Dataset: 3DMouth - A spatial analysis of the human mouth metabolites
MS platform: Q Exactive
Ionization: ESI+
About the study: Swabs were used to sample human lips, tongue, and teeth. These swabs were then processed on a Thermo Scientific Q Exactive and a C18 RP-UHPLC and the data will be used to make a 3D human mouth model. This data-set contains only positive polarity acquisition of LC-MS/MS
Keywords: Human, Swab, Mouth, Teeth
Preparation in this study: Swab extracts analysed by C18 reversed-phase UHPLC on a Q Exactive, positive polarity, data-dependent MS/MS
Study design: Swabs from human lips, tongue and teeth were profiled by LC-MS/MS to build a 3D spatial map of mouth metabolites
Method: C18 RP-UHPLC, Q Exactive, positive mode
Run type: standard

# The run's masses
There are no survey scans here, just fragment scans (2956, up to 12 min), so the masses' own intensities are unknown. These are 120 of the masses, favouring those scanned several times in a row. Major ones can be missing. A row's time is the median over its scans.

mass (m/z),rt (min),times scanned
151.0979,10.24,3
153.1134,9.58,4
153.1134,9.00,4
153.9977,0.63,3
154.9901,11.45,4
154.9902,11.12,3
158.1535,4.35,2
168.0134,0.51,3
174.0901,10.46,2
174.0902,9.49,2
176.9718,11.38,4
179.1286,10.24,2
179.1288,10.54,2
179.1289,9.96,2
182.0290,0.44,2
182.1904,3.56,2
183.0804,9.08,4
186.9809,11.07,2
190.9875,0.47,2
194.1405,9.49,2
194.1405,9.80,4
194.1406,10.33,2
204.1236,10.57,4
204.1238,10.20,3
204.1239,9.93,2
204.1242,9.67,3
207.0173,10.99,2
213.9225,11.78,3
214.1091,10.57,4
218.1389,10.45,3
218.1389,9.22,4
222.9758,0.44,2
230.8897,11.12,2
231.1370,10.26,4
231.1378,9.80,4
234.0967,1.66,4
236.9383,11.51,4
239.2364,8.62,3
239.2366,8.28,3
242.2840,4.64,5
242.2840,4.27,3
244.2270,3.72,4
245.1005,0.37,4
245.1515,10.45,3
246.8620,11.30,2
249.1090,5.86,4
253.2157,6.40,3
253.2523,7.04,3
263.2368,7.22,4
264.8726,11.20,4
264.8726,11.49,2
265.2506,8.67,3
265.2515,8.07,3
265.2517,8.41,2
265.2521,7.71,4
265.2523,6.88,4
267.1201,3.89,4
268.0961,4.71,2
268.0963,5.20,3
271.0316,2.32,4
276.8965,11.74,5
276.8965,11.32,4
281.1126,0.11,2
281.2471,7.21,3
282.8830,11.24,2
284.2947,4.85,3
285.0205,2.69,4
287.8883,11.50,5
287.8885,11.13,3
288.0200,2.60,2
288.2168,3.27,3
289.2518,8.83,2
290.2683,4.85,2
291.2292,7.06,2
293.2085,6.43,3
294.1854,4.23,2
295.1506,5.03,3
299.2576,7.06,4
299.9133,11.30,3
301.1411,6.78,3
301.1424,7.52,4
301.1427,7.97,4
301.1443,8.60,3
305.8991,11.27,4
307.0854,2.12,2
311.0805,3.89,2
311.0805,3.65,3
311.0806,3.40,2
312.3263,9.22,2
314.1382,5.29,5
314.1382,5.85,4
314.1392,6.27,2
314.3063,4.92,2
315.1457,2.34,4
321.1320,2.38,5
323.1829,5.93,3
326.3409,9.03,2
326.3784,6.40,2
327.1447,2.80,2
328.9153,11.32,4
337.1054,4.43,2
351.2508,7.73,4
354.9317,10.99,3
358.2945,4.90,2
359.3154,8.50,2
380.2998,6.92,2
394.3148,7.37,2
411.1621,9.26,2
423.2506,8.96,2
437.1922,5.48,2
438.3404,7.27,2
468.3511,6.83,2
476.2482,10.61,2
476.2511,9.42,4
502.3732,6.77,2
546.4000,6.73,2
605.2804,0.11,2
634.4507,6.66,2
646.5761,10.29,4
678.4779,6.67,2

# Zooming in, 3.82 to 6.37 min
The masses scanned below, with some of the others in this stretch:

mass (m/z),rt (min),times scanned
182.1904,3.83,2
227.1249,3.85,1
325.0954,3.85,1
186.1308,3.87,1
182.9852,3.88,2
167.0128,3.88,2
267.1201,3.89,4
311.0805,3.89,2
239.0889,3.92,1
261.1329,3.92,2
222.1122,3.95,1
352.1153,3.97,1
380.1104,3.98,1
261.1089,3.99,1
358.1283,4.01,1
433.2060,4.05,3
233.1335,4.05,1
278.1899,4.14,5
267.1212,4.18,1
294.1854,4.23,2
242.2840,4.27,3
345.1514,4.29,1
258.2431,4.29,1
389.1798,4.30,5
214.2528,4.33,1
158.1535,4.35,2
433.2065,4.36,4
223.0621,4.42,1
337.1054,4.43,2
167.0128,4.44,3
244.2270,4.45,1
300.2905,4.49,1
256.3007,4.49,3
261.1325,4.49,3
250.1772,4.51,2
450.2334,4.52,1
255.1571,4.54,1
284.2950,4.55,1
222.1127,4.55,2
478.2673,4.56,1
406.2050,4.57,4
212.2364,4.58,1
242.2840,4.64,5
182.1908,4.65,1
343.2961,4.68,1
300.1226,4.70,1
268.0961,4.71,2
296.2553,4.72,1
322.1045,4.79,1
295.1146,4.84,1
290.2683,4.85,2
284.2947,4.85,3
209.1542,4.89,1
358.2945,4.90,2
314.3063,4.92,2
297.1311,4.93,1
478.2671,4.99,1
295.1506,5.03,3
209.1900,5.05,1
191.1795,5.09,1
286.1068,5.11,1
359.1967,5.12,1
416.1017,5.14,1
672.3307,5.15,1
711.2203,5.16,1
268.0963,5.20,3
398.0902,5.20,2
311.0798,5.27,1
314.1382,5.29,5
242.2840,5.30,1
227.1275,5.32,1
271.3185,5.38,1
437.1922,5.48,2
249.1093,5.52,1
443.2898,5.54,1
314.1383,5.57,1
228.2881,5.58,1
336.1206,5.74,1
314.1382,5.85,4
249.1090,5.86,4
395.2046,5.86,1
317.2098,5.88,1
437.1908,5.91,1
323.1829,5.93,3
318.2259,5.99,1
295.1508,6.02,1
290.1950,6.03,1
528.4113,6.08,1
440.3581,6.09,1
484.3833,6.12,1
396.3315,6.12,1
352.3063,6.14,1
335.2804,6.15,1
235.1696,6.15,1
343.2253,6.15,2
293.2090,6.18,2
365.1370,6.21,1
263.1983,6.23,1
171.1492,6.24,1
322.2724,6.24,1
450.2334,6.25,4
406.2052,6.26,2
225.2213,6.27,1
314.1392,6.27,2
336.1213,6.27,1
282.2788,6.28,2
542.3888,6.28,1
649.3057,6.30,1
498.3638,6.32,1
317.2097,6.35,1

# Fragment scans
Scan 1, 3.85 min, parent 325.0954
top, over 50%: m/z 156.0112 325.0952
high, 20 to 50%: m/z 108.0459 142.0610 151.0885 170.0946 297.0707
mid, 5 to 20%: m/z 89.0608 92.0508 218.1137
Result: C13H17N4O4S+; most likely C13H16N4O4S as [M+H]+. No structure assigned. Estimated probability 0.98. Likely class: Benzene and substituted derivatives.
Candidates for C13H16N4O4S [M+H]+, with the chance of each:
  CCOc1nc(NS(=O)(=O)c2ccc(N)cc2)cc(OC)n1 (in silico) 0.09
  CCOc1cc(NS(=O)(=O)c2ccc(N)cc2)nc(OC)n1 (in silico) 0.05
  CCOc1cc(OC)nc(NS(=O)(=O)c2ccc(N)cc2)n1 (in silico) 0.03
  not listed 0.83
Fragment ions:
  m/z 89.0608 C4H9O2+
  m/z 92.0508 C6H6N+
  m/z 142.0610 C5H8N3O2+
  m/z 156.0112 C6H6NO2S+
  m/z 325.0952 C13H17N4O4S+ (precursor)

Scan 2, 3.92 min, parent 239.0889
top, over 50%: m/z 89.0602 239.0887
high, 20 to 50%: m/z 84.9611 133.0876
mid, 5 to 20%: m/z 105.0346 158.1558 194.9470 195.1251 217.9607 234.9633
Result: The ion is C10H16NaO5+. Another ion of the same compound would help confirm this.

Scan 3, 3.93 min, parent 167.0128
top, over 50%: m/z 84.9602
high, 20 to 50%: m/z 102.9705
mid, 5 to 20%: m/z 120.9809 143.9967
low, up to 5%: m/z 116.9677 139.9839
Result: Likely inorganic or metal-containing ion. Estimated probability 0.80.

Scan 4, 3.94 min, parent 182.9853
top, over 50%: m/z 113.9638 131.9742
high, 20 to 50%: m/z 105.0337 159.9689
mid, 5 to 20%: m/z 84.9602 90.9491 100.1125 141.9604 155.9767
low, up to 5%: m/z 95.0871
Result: Likely inorganic or metal-containing ion. Estimated probability 0.80.

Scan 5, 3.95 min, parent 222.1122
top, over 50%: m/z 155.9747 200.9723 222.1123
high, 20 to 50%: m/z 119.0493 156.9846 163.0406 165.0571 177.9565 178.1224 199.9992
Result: The ion is C12H16NO3+. Much of the strong signal is not assigned to this ion.

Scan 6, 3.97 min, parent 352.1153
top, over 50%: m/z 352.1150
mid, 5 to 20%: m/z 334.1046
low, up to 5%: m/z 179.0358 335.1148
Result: The ion is C18H19NNaO5+. This scan alone may not settle the call. Estimated probability 0.94.
Fragment ions:
  m/z 334.1046 C18H17NNaO4+ (H2O lost)
  m/z 335.1148 C18H18NNaO4+•
  m/z 352.1150 C18H19NNaO5+ (precursor)

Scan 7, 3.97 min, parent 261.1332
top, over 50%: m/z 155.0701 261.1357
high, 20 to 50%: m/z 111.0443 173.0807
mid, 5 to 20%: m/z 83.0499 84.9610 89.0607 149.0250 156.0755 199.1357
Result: Reads as magnesium adduct ion (MgC12H19N3O2+). Estimated probability 0.65.

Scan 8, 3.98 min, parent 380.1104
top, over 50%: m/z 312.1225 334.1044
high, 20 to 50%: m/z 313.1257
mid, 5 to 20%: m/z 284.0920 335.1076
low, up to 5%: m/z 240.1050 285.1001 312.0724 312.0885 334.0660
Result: The ion is C19H19NNaO6+. Another ion of the same compound would help confirm this. Estimated probability 0.96.
Fragment ions:
  m/z 312.0885 C17H14NO5+ (C2H5NaO lost)
  m/z 334.1044 C18H17NNaO4+ (CH2O2 lost)

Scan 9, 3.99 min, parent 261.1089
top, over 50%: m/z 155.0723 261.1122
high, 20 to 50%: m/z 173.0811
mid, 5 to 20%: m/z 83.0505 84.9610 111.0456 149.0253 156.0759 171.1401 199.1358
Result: By mass alone: 83.0505 C5H7O+.

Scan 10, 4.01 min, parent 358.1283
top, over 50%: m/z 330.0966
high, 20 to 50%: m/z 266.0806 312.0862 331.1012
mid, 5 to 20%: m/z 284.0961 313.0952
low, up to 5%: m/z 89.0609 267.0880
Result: C19H20NO6+; most likely C19H19NO6 as [M+H]+. No structure assigned. Estimated probability 0.88.
Candidates for C19H19NO6 [M+H]+, with the chance of each:
  CCOC(=O)c1cn2c(cc1=O)-c1cc3c(cc1CC2)OCC(O)CO3 0.10
  not listed 0.90
Fragment ions:
  m/z 266.0806 C16H12NO3+ (C3H8O3 lost)
  m/z 312.0862 C17H14NO5+ (C2H6O lost)
  m/z 330.0966 C17H16NO6+ (C2H4 lost)

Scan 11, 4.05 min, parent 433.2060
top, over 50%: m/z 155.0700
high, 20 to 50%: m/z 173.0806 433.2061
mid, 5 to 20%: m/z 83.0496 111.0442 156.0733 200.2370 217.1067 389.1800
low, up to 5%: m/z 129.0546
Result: Tentatively 1,4,7,14,17,20-hexaoxacyclohexacosane-8,13,21,26-tetrone, O=C1CCCCC(=O)OCCOCCOC(=O)CCCCC(=O)OCCOCCO1 (C20H32O10, [M+H]+). Estimated probability 0.67. Likely class: Carboxylic acids and derivatives.
Candidates for C20H32O10 [M+H]+, with the chance of each:
  1,4,7,14,17,20-hexaoxacyclohexacosane-8,13,21,26-tetrone, O=C1CCCCC(=O)OCCOCCOC(=O)CCCCC(=O)OCCOCCO1 0.67
  not listed 0.33
Fragment ions:
  m/z 83.0496 C5H7O+
  m/z 111.0442 C6H7O2+
  m/z 129.0546 C6H9O3+
  m/z 155.0700 C8H11O3+
  m/z 173.0806 C8H13O4+
  m/z 217.1067 C10H17O5+
  m/z 389.1800 C18H29O9+ (C2H4O lost)
  m/z 433.2061 C20H33O10+ (precursor)

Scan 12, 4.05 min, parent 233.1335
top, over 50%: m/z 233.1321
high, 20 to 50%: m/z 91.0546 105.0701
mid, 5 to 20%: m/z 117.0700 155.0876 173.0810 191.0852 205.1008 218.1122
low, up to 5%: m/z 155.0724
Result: The ion is C18H17+. This scan alone may not settle the call. Estimated probability 0.91.
Fragment ions:
  m/z 91.0546 C7H7+
  m/z 105.0701 C8H9+
  m/z 117.0700 C9H9+
  m/z 191.0852 C15H11+ (C3H6 lost)
  m/z 205.1008 C16H13+ (C2H4 lost)
  m/z 233.1321 C18H17+ (precursor)

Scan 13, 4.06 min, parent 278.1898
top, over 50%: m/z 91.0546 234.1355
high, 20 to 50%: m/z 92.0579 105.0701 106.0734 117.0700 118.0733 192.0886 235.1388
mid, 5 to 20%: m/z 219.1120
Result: By mass alone: 117.0700 C9H9+, 105.0701 C8H9+, 91.0546 C7H7+.

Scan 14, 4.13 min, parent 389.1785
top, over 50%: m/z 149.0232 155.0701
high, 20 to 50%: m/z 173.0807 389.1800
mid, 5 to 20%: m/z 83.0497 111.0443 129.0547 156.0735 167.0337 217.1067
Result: Tentatively 1,4,7,14,17-pentaoxacyclotricosane-8,13,18,23-tetrone, O=C1CCCCC(=O)OCCOC(=O)CCCCC(=O)OCCOCCO1 (C18H28O9, [M+H]+). Estimated probability 0.65.
Candidates for C18H28O9 [M+H]+, with the chance of each:
  1,4,7,14,17-pentaoxacyclotricosane-8,13,18,23-tetrone, O=C1CCCCC(=O)OCCOC(=O)CCCCC(=O)OCCOCCO1 0.65
  not listed 0.35
Fragment ions:
  m/z 83.0497 C5H7O+
  m/z 111.0443 C6H7O2+
  m/z 129.0547 C6H9O3+
  m/z 149.0232 C8H5O3+
  m/z 155.0701 C8H11O3+
  m/z 167.0337 C8H7O4+
  m/z 173.0807 C8H13O4+
  m/z 217.1067 C10H17O5+
  m/z 389.1800 C18H29O9+ (precursor)

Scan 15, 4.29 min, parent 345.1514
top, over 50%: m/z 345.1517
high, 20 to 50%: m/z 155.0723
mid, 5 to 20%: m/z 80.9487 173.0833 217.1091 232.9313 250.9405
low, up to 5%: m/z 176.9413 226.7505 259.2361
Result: The ion is C14H26NaO8+. Another ion of the same compound would help confirm this.

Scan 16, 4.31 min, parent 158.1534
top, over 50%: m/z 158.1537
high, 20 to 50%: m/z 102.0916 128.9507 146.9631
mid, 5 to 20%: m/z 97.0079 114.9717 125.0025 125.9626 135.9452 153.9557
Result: Best ion formula, uncertain: C9H20NO+.

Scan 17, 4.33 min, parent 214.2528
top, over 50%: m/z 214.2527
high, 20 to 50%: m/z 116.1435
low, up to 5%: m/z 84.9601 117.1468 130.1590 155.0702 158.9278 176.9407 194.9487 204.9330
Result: The ion is C14H32N+. This scan alone may not settle the call. Estimated probability 0.98.
Fragment ions:
  m/z 116.1435 C7H18N+ (C7H14 lost)
  m/z 130.1590 C8H20N+ (C6H12 lost)
  m/z 214.2527 C14H32N+ (precursor)

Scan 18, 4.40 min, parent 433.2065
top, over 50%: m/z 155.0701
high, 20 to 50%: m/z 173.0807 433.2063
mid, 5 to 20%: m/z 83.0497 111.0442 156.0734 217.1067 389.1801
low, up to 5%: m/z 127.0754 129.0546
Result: Tentatively 1,4,7,14,17,20-hexaoxacyclohexacosane-8,13,21,26-tetrone, O=C1CCCCC(=O)OCCOCCOC(=O)CCCCC(=O)OCCOCCO1 (C20H32O10, [M+H]+). Estimated probability 0.67.
Candidates for C20H32O10 [M+H]+, with the chance of each:
  1,4,7,14,17,20-hexaoxacyclohexacosane-8,13,21,26-tetrone, O=C1CCCCC(=O)OCCOCCOC(=O)CCCCC(=O)OCCOCCO1 0.67
  not listed 0.33
Fragment ions:
  m/z 83.0497 C5H7O+
  m/z 111.0442 C6H7O2+
  m/z 127.0754 C7H11O2+
  m/z 129.0546 C6H9O3+
  m/z 155.0701 C8H11O3+
  m/z 173.0807 C8H13O4+
  m/z 217.1067 C10H17O5+
  m/z 389.1801 C18H29O9+ (C2H4O lost)
  m/z 433.2063 C20H33O10+ (precursor)

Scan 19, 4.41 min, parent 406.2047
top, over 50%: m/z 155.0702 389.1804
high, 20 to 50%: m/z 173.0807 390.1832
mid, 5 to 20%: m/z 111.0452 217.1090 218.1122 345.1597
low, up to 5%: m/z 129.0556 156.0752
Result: Tentatively 1,4,7,14,17-pentaoxacyclotricosane-8,13,18,23-tetrone, O=C1CCCCC(=O)OCCOC(=O)CCCCC(=O)OCCOCCO1 or a related isomer (C18H28O9, [M+NH4]+). Estimated probability 0.53. Likely class: Carboxylic acids and derivatives.
Candidates for C18H28O9 [M+NH4]+, with the chance of each:
  1,4,7,14,17-pentaoxacyclotricosane-8,13,18,23-tetrone, O=C1CCCCC(=O)OCCOC(=O)CCCCC(=O)OCCOCCO1 0.38
  not listed 0.62
Fragment ions:
  m/z 111.0452 C6H7O2+
  m/z 129.0556 C6H9O3+
  m/z 155.0702 C8H11O3+
  m/z 173.0807 C8H13O4+
  m/z 217.1090 C10H17O5+
  m/z 389.1804 C18H29O9+ (NH3 lost)

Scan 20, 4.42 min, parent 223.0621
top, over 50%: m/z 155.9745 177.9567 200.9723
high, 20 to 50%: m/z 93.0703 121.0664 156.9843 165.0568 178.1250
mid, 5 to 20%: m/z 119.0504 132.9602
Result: By mass alone: 93.0703 C7H9+.

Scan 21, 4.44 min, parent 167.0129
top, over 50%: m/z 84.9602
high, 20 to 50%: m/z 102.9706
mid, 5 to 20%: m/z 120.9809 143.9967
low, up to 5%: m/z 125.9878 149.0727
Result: Likely inorganic or metal-containing ion. Estimated probability 0.80.

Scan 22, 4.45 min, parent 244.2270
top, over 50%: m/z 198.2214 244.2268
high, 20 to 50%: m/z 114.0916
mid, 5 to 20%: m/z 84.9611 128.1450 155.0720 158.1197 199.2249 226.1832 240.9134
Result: Best ion formula, uncertain: C14H30NO2+. Another ion of the same compound would help confirm this. Estimated probability 0.69.
Fragment ions:
  m/z 114.0916 C6H12NO+
  m/z 198.2214 C13H28N+ (CH2O2 lost)
  m/z 244.2268 C14H30NO2+ (precursor)

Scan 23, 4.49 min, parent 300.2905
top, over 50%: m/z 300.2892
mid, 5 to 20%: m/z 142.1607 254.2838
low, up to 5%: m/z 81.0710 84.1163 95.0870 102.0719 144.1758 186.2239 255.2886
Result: Tentatively 2-(octylamino)decanoic acid, CCCCCCCCNC(CCCCCCCC)C(=O)O (C18H37NO2, [M+H]+). Estimated probability 0.59. Likely class: Carboxylic acids and derivatives.
Candidates for C18H37NO2 [M+H]+, with the chance of each:
  2-(octylamino)decanoic acid, CCCCCCCCNC(CCCCCCCC)C(=O)O 0.59
  CCCCCCCCCCCCNC(C(=O)O)C(C)CC 0.20
  not listed 0.21
Fragment ions:
  m/z 81.0710 C6H9+
  m/z 95.0870 C7H11+
  m/z 144.1758 C9H22N+
  m/z 254.2838 C17H36N+ (CH2O2 lost)
  m/z 300.2892 C18H38NO2+ (precursor)

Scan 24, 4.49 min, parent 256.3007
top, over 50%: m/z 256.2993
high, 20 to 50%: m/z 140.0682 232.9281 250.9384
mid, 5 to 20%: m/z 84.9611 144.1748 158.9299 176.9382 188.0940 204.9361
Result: Best ion formula, uncertain: C17H38N+. The call may need more than this one scan. Much of the strong signal is not assigned to this ion.

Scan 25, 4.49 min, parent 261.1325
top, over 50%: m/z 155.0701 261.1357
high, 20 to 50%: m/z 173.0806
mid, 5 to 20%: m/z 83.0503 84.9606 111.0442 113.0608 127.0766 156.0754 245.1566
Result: Reads as magnesium adduct ion (MgC12H19N3O2+). Estimated probability 0.65.

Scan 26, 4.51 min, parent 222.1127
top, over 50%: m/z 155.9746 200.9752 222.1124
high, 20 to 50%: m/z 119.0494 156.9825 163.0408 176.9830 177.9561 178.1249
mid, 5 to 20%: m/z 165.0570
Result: The ion is C12H16NO3+. Much of the strong signal is not assigned to this ion.

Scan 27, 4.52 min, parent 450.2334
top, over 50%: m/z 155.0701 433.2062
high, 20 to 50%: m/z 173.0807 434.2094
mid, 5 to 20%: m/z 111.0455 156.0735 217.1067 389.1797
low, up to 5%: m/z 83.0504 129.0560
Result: [M+NH4]+ of C20H32O10, probably 1,4,7,14,17,20-hexaoxacyclohexacosane-8,13,21,26-tetrone, O=C1CCCCC(=O)OCCOCCOC(=O)CCCCC(=O)OCCOCCO1. Estimated probability 0.74. Likely class: Carboxylic acids and derivatives.
Candidates for C20H32O10 [M+NH4]+, with the chance of each:
  1,4,7,14,17,20-hexaoxacyclohexacosane-8,13,21,26-tetrone, O=C1CCCCC(=O)OCCOCCOC(=O)CCCCC(=O)OCCOCCO1 0.74
  not listed 0.26
Fragment ions:
  m/z 83.0504 C5H7O+
  m/z 111.0455 C6H7O2+
  m/z 129.0560 C6H9O3+
  m/z 155.0701 C8H11O3+
  m/z 173.0807 C8H13O4+
  m/z 217.1067 C10H17O5+
  m/z 389.1797 C18H29O9+ (C2H7NO lost)
  m/z 433.2062 C20H33O10+ (NH3 lost)

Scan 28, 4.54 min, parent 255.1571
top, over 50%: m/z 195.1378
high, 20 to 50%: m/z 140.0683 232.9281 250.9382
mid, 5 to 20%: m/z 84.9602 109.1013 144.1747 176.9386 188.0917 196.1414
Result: Best ion formula, uncertain: C14H23O4+. Much of the strong signal is not assigned to this ion.

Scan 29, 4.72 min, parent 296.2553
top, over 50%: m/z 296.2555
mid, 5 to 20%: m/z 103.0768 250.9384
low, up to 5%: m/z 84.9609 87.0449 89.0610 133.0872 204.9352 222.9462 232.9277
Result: The ion is C16H35NNaO2+. Another ion of the same compound would help confirm this. Estimated probability 0.91.
Fragment ions:
  m/z 87.0449 C4H7O2+
  m/z 103.0768 C5H11O2+
  m/z 296.2555 C16H35NNaO2+ (precursor)

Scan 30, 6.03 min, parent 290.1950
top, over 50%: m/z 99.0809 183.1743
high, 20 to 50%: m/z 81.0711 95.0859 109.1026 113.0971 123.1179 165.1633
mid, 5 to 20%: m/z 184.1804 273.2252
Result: C14H28NO5+; most likely C14H24O5 as [M+NH4]+. No structure assigned. Estimated probability 0.96.
Fragment ions:
  m/z 81.0711 C6H9+
  m/z 95.0859 C7H11+
  m/z 99.0809 C6H11O+
  m/z 109.1026 C8H13+
  m/z 113.0971 C7H13O+
  m/z 123.1179 C9H15+
  m/z 165.1633 C12H21+
  m/z 183.1743 C12H23O+

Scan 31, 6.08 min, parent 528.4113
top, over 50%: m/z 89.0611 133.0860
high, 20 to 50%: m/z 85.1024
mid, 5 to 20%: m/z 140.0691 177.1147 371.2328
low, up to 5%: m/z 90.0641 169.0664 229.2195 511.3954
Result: C26H58NO9+; most likely C26H54O9 as [M+NH4]+. No structure assigned. Estimated probability 0.94. Likely class: Organooxygen compounds.
Candidates for C26H54O9 [M+NH4]+, with the chance of each:
  CCCCCCCCCCOCCOCCOCCOCCOCCOCCOCCOCCO 0.47
  CC(C)CCCCCCCOCCOCCOCCOCCOCCOCCOCCOCCO 0.08
  CCCCCC(CCC)COCCOCCOCCOCCOCCOCCOCCOCCO 0.04
  not listed 0.41
Fragment ions:
  m/z 85.1024 C6H13+
  m/z 89.0611 C4H9O2+
  m/z 133.0860 C6H13O3+
  m/z 177.1147 C11H15NO+•

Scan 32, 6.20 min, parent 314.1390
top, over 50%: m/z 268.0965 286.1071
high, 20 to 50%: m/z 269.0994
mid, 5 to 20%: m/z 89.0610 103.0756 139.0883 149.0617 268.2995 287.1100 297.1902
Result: Best structure, with high confidence: Coumarin 314, CCOC(=O)c1cc2cc3c4c(c2oc1=O)CCCN4CCC3 (C18H19NO4, [M+H]+). Estimated probability 0.92. Likely class: Coumarins and derivatives.
Candidates for C18H19NO4 [M+H]+, with the chance of each:
  Coumarin 314, CCOC(=O)c1cc2cc3c4c(c2oc1=O)CCCN4CCC3 0.92
  not listed 0.08
Fragment ions:
  m/z 103.0756 C5H11O2+
  m/z 268.0965 C16H14NO3+ (C2H6O lost)
  m/z 286.1071 C16H16NO4+ (C2H4 lost)

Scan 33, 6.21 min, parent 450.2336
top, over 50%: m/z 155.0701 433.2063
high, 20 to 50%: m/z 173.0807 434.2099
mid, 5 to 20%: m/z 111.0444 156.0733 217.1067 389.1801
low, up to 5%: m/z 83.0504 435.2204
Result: [M+NH4]+ of C20H32O10, probably 1,4,7,14,17,20-hexaoxacyclohexacosane-8,13,21,26-tetrone, O=C1CCCCC(=O)OCCOCCOC(=O)CCCCC(=O)OCCOCCO1. Estimated probability 0.74. Likely class: Carboxylic acids and derivatives.
Candidates for C20H32O10 [M+NH4]+, with the chance of each:
  1,4,7,14,17,20-hexaoxacyclohexacosane-8,13,21,26-tetrone, O=C1CCCCC(=O)OCCOCCOC(=O)CCCCC(=O)OCCOCCO1 0.74
  not listed 0.26
Fragment ions:
  m/z 111.0444 C6H7O2+
  m/z 155.0701 C8H11O3+
  m/z 173.0807 C8H13O4+
  m/z 217.1067 C10H17O5+
  m/z 389.1801 C18H29O9+ (C2H7NO lost)
  m/z 433.2063 C20H33O10+ (NH3 lost)

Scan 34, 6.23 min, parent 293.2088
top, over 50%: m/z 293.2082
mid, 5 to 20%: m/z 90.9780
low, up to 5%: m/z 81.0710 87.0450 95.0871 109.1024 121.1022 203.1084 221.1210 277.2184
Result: By mass alone: 109.1024 C8H13+, 87.0450 C4H7O2+, 81.0710 C6H9+.

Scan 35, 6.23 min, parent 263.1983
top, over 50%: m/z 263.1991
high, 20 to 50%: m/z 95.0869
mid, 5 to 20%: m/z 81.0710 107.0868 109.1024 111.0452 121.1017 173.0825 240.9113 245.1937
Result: By mass alone: 109.1024 C8H13+, 95.0869 C7H11+, 81.0710 C6H9+.

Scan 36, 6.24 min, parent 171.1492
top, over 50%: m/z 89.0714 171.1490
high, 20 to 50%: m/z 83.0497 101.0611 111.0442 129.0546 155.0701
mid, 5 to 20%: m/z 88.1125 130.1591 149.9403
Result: C9H19N2O+; most likely C9H18N2O as [M+H]+. No structure assigned.

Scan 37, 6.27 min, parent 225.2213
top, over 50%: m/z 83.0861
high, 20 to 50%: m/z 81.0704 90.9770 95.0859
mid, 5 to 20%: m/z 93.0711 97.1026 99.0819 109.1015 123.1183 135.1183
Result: C15H29O+; most likely C15H28O as [M+H]+. No structure assigned. Estimated probability 0.72.
Candidates for C15H28O [M+H]+, with the chance of each:
  Cyclopentadecanone, O=C1CCCCCCCCCCCCCC1 0.08
  Pentadec-8-en-2-one, CCCCCCC=CCCCCCC(C)=O 0.03
  not listed 0.89
Fragment ions:
  m/z 81.0704 C6H9+
  m/z 83.0861 C6H11+
  m/z 93.0711 C7H9+
  m/z 95.0859 C7H11+
  m/z 97.1026 C7H13+
  m/z 109.1015 C8H13+
  m/z 123.1183 C9H15+

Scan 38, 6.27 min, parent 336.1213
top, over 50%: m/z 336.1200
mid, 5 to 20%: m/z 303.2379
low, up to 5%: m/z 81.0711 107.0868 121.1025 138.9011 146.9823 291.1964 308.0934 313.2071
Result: Appears at about the same time as scan 32, and together they fit one molecule, C18H19NO4, as [M+H]+ there and [M+Na]+ here. The ion is then C18H19NNaO4+.

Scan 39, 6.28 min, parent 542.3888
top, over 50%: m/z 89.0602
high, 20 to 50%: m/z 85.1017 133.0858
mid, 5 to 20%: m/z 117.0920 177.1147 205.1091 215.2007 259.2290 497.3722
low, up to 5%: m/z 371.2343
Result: Best ion formula, uncertain: C26H56NO10+. The call may need more than this one scan. Estimated probability 0.60.
Candidates for C26H52O10 [M+NH4]+, with the chance of each:
  CC(=O)OCC(C)OCC(C)OCC(C)OCC(C)OCC(C)OCC(C)OCC(C)OCC(C)O (in silico) 0.08
  CC(=O)OCCCOCCCOCCCOCCCOCCCOCCCOCCCOCCCO 0.05
  not listed 0.87
Fragment ions:
  m/z 85.1017 C6H13+
  m/z 89.0602 C4H9O2+
  m/z 117.0920 C6H13O2+
  m/z 133.0858 C6H13O3+
  m/z 177.1147 C11H15NO+•
  m/z 205.1091 C9H17O5+
  m/z 215.2007 C13H27O2+
  m/z 259.2290 C15H31O3+
  m/z 497.3722 C25H53O9+ (CH3NO lost)

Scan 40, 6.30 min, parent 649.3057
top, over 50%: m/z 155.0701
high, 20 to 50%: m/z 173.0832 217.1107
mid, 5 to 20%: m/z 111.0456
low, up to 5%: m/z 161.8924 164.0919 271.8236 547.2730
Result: Best ion formula, uncertain: C30H49O15+. Another ion of the same compound would help confirm this. Estimated probability 0.74.
Fragment ions:
  m/z 155.0701 C8H11O3+

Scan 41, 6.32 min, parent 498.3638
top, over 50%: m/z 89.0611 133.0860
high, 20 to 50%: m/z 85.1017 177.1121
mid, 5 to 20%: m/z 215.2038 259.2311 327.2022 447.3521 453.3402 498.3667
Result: Best ion formula, uncertain: C24H52NO9+. The call may need more than this one scan. Estimated probability 0.50.
Fragment ions:
  m/z 85.1017 C6H13+
  m/z 89.0611 C4H9O2+
  m/z 133.0860 C6H13O3+
  m/z 177.1121 C8H17O4+
  m/z 327.2022 C14H31O8+
  m/z 498.3667 C24H52NO9+ (precursor)

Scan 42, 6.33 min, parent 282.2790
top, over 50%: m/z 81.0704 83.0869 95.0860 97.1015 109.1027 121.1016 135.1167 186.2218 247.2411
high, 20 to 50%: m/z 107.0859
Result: By mass alone: 109.1027 C8H13+, 97.1015 C7H13+, 95.0860 C7H11+, 83.0869 C6H11+, 81.0704 C6H9+.

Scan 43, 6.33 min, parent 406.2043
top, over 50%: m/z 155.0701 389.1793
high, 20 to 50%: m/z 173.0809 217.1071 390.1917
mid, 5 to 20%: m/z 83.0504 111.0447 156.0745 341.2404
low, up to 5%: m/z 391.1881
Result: Tentatively 1,4,7,14,17-pentaoxacyclotricosane-8,13,18,23-tetrone, O=C1CCCCC(=O)OCCOC(=O)CCCCC(=O)OCCOCCO1 or a related isomer (C18H28O9, [M+NH4]+). Estimated probability 0.52. Likely class: Carboxylic acids and derivatives.
Candidates for C18H28O9 [M+NH4]+, with the chance of each:
  1,4,7,14,17-pentaoxacyclotricosane-8,13,18,23-tetrone, O=C1CCCCC(=O)OCCOC(=O)CCCCC(=O)OCCOCCO1 0.37
  not listed 0.63
Fragment ions:
  m/z 83.0504 C5H7O+
  m/z 111.0447 C6H7O2+
  m/z 155.0701 C8H11O3+
  m/z 173.0809 C8H13O4+
  m/z 217.1071 C10H17O5+
  m/z 389.1793 C18H29O9+ (NH3 lost)
  m/z 390.1917 C18H30O9+•

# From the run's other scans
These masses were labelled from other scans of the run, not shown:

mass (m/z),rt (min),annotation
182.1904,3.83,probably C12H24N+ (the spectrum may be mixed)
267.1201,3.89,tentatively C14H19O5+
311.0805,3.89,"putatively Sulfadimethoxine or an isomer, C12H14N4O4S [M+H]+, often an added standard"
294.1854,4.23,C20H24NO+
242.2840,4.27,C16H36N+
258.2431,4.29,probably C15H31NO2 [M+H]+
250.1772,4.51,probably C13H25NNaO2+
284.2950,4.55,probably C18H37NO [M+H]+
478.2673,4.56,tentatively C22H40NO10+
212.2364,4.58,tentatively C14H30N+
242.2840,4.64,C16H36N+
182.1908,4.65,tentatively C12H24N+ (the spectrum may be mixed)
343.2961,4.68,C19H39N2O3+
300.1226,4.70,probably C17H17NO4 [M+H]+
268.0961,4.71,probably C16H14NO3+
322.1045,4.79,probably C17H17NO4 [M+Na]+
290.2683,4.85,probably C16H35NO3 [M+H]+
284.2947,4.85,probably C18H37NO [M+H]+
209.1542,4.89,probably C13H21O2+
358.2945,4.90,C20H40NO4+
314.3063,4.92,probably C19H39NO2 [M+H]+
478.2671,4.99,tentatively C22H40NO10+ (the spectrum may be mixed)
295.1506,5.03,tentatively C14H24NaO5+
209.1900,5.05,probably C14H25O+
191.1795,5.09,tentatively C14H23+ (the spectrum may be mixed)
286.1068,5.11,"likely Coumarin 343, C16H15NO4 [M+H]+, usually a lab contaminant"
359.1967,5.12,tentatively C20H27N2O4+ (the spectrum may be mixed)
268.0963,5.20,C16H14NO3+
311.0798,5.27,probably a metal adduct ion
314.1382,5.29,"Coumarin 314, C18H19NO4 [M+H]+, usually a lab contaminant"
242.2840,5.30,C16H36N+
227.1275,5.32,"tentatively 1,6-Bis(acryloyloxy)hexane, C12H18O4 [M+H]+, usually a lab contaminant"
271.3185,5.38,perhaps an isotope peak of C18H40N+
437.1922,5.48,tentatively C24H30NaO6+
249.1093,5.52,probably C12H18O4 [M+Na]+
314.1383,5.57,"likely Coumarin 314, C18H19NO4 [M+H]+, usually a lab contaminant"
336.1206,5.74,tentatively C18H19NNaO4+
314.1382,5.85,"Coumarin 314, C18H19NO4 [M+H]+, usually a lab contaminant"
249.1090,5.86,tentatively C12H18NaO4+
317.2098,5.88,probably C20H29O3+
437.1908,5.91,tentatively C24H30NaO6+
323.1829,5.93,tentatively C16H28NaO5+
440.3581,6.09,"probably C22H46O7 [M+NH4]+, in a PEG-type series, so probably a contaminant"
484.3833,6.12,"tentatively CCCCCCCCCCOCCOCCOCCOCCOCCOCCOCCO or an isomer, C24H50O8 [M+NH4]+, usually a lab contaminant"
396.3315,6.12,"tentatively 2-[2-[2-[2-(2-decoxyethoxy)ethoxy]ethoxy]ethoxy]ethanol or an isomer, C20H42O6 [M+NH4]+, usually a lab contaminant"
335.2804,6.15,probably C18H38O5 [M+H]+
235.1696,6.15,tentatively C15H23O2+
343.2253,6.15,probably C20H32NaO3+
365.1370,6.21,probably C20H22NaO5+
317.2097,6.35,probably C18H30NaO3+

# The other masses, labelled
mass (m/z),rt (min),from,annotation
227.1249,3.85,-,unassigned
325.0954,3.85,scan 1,probably C13H16N4O4S [M+H]+
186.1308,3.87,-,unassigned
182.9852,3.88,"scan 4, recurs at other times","probably an inorganic or metal-containing ion (perhaps background, or a peak's tail)"
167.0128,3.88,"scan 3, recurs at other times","probably an inorganic or metal-containing ion (perhaps background, or a peak's tail)"
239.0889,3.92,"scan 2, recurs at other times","probably C10H16NaO5+ (perhaps background, or a peak's tail)"
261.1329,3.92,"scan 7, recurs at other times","probably a magnesium adduct ion (perhaps background, or a peak's tail)"
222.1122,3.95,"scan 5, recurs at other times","probably C12H16NO3+ (the spectrum may be mixed) (perhaps background, or a peak's tail)"
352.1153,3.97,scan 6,probably C18H19NNaO5+
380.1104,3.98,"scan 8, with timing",probably [M+Na]+ of the molecule that gives 358.1283 (C19H19NO6)
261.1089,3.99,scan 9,unassigned
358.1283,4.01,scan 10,probably C19H19NO6 [M+H]+
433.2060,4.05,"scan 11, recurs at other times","tentatively 1,4,7,14,17,20-hexaoxacyclohexacosane-8,13,21,26-tetrone, C20H32O10 [M+H]+, usually a lab contaminant (perhaps background, or a peak's tail)"
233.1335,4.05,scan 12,probably C18H17+
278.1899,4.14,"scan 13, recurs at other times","unassigned (perhaps background, or a peak's tail)"
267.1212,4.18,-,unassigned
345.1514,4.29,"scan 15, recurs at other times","probably C14H26NaO8+ (perhaps background, or a peak's tail)"
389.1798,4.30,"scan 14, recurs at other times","tentatively 1,4,7,14,17-pentaoxacyclotricosane-8,13,18,23-tetrone, C18H28O9 [M+H]+, usually a lab contaminant (perhaps background, or a peak's tail)"
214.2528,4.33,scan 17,probably C14H32N+
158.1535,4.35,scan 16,tentatively C9H20NO+
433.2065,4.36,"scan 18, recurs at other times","tentatively 1,4,7,14,17,20-hexaoxacyclohexacosane-8,13,21,26-tetrone, C20H32O10 [M+H]+, usually a lab contaminant (perhaps background, or a peak's tail)"
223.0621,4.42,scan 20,unassigned
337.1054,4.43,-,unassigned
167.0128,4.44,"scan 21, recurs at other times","probably an inorganic or metal-containing ion (perhaps background, or a peak's tail)"
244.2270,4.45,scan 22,tentatively C14H30NO2+
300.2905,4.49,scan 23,"tentatively 2-(octylamino)decanoic acid, C18H37NO2 [M+H]+"
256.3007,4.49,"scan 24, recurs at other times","tentatively C17H38N+ (the spectrum may be mixed) (perhaps background, or a peak's tail)"
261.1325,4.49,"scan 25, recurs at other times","probably a magnesium adduct ion (perhaps background, or a peak's tail)"
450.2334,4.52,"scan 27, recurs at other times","likely 1,4,7,14,17,20-hexaoxacyclohexacosane-8,13,21,26-tetrone, C20H32O10 [M+NH4]+, usually a lab contaminant (perhaps background, or a peak's tail)"
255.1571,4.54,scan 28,tentatively C14H23O4+ (the spectrum may be mixed)
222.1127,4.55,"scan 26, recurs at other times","probably C12H16NO3+ (the spectrum may be mixed) (perhaps background, or a peak's tail)"
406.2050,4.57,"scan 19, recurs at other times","tentatively 1,4,7,14,17-pentaoxacyclotricosane-8,13,18,23-tetrone or an isomer, C18H28O9 [M+NH4]+, usually a lab contaminant (perhaps background, or a peak's tail)"
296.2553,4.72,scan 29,probably C16H35NNaO2+
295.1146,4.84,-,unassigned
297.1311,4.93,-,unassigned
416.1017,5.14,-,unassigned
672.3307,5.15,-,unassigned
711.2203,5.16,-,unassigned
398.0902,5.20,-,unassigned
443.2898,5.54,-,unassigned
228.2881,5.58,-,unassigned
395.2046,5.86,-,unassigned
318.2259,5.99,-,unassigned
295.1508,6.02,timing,probably [M+Na]+ of the molecule that gives 290.1950 (C14H24O5)
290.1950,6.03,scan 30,probably C14H24O5 [M+NH4]+
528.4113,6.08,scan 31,"probably C26H54O9 [M+NH4]+, in a PEG-type series, so probably a contaminant"
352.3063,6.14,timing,probably [M+NH4]+ of the molecule that gives 335.2804 (C18H38O5)
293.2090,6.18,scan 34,unassigned
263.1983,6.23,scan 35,unassigned
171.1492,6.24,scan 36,probably C9H18N2O [M+H]+
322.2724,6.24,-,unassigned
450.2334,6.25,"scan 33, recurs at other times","likely 1,4,7,14,17,20-hexaoxacyclohexacosane-8,13,21,26-tetrone, C20H32O10 [M+NH4]+, usually a lab contaminant (perhaps background, or a peak's tail)"
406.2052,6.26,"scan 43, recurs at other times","tentatively 1,4,7,14,17-pentaoxacyclotricosane-8,13,18,23-tetrone or an isomer, C18H28O9 [M+NH4]+, usually a lab contaminant (perhaps background, or a peak's tail)"
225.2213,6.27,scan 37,probably C15H28O [M+H]+
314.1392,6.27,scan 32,"Coumarin 314, C18H19NO4 [M+H]+, usually a lab contaminant"
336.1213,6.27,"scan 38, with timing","probably [M+Na]+ of the molecule that gives 314.1392 (Coumarin 314), usually a lab contaminant"
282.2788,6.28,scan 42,unassigned
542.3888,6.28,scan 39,tentatively C26H56NO10+
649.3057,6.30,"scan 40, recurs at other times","tentatively C30H49O15+ (perhaps background, or a peak's tail)"
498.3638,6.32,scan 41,tentatively C24H52NO9+

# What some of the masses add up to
- At 4.01 min, 2 masses probably come from one molecule, C19H19NO6: 358.1283 [M+H]+ and 380.1104 [M+Na]+.
- At 6.03 min, 2 masses probably come from one molecule, C14H24O5: 290.1950 [M+NH4]+ and 295.1508 [M+Na]+.
- At 6.15 min, 2 masses probably come from one molecule, C18H38O5: 335.2804 [M+H]+ and 352.3063 [M+NH4]+.
- At 6.27 min, 2 masses probably come from one molecule, Coumarin 314 (C18H19NO4), usually a lab contaminant: 314.1392 [M+H]+ and 336.1213 [M+Na]+.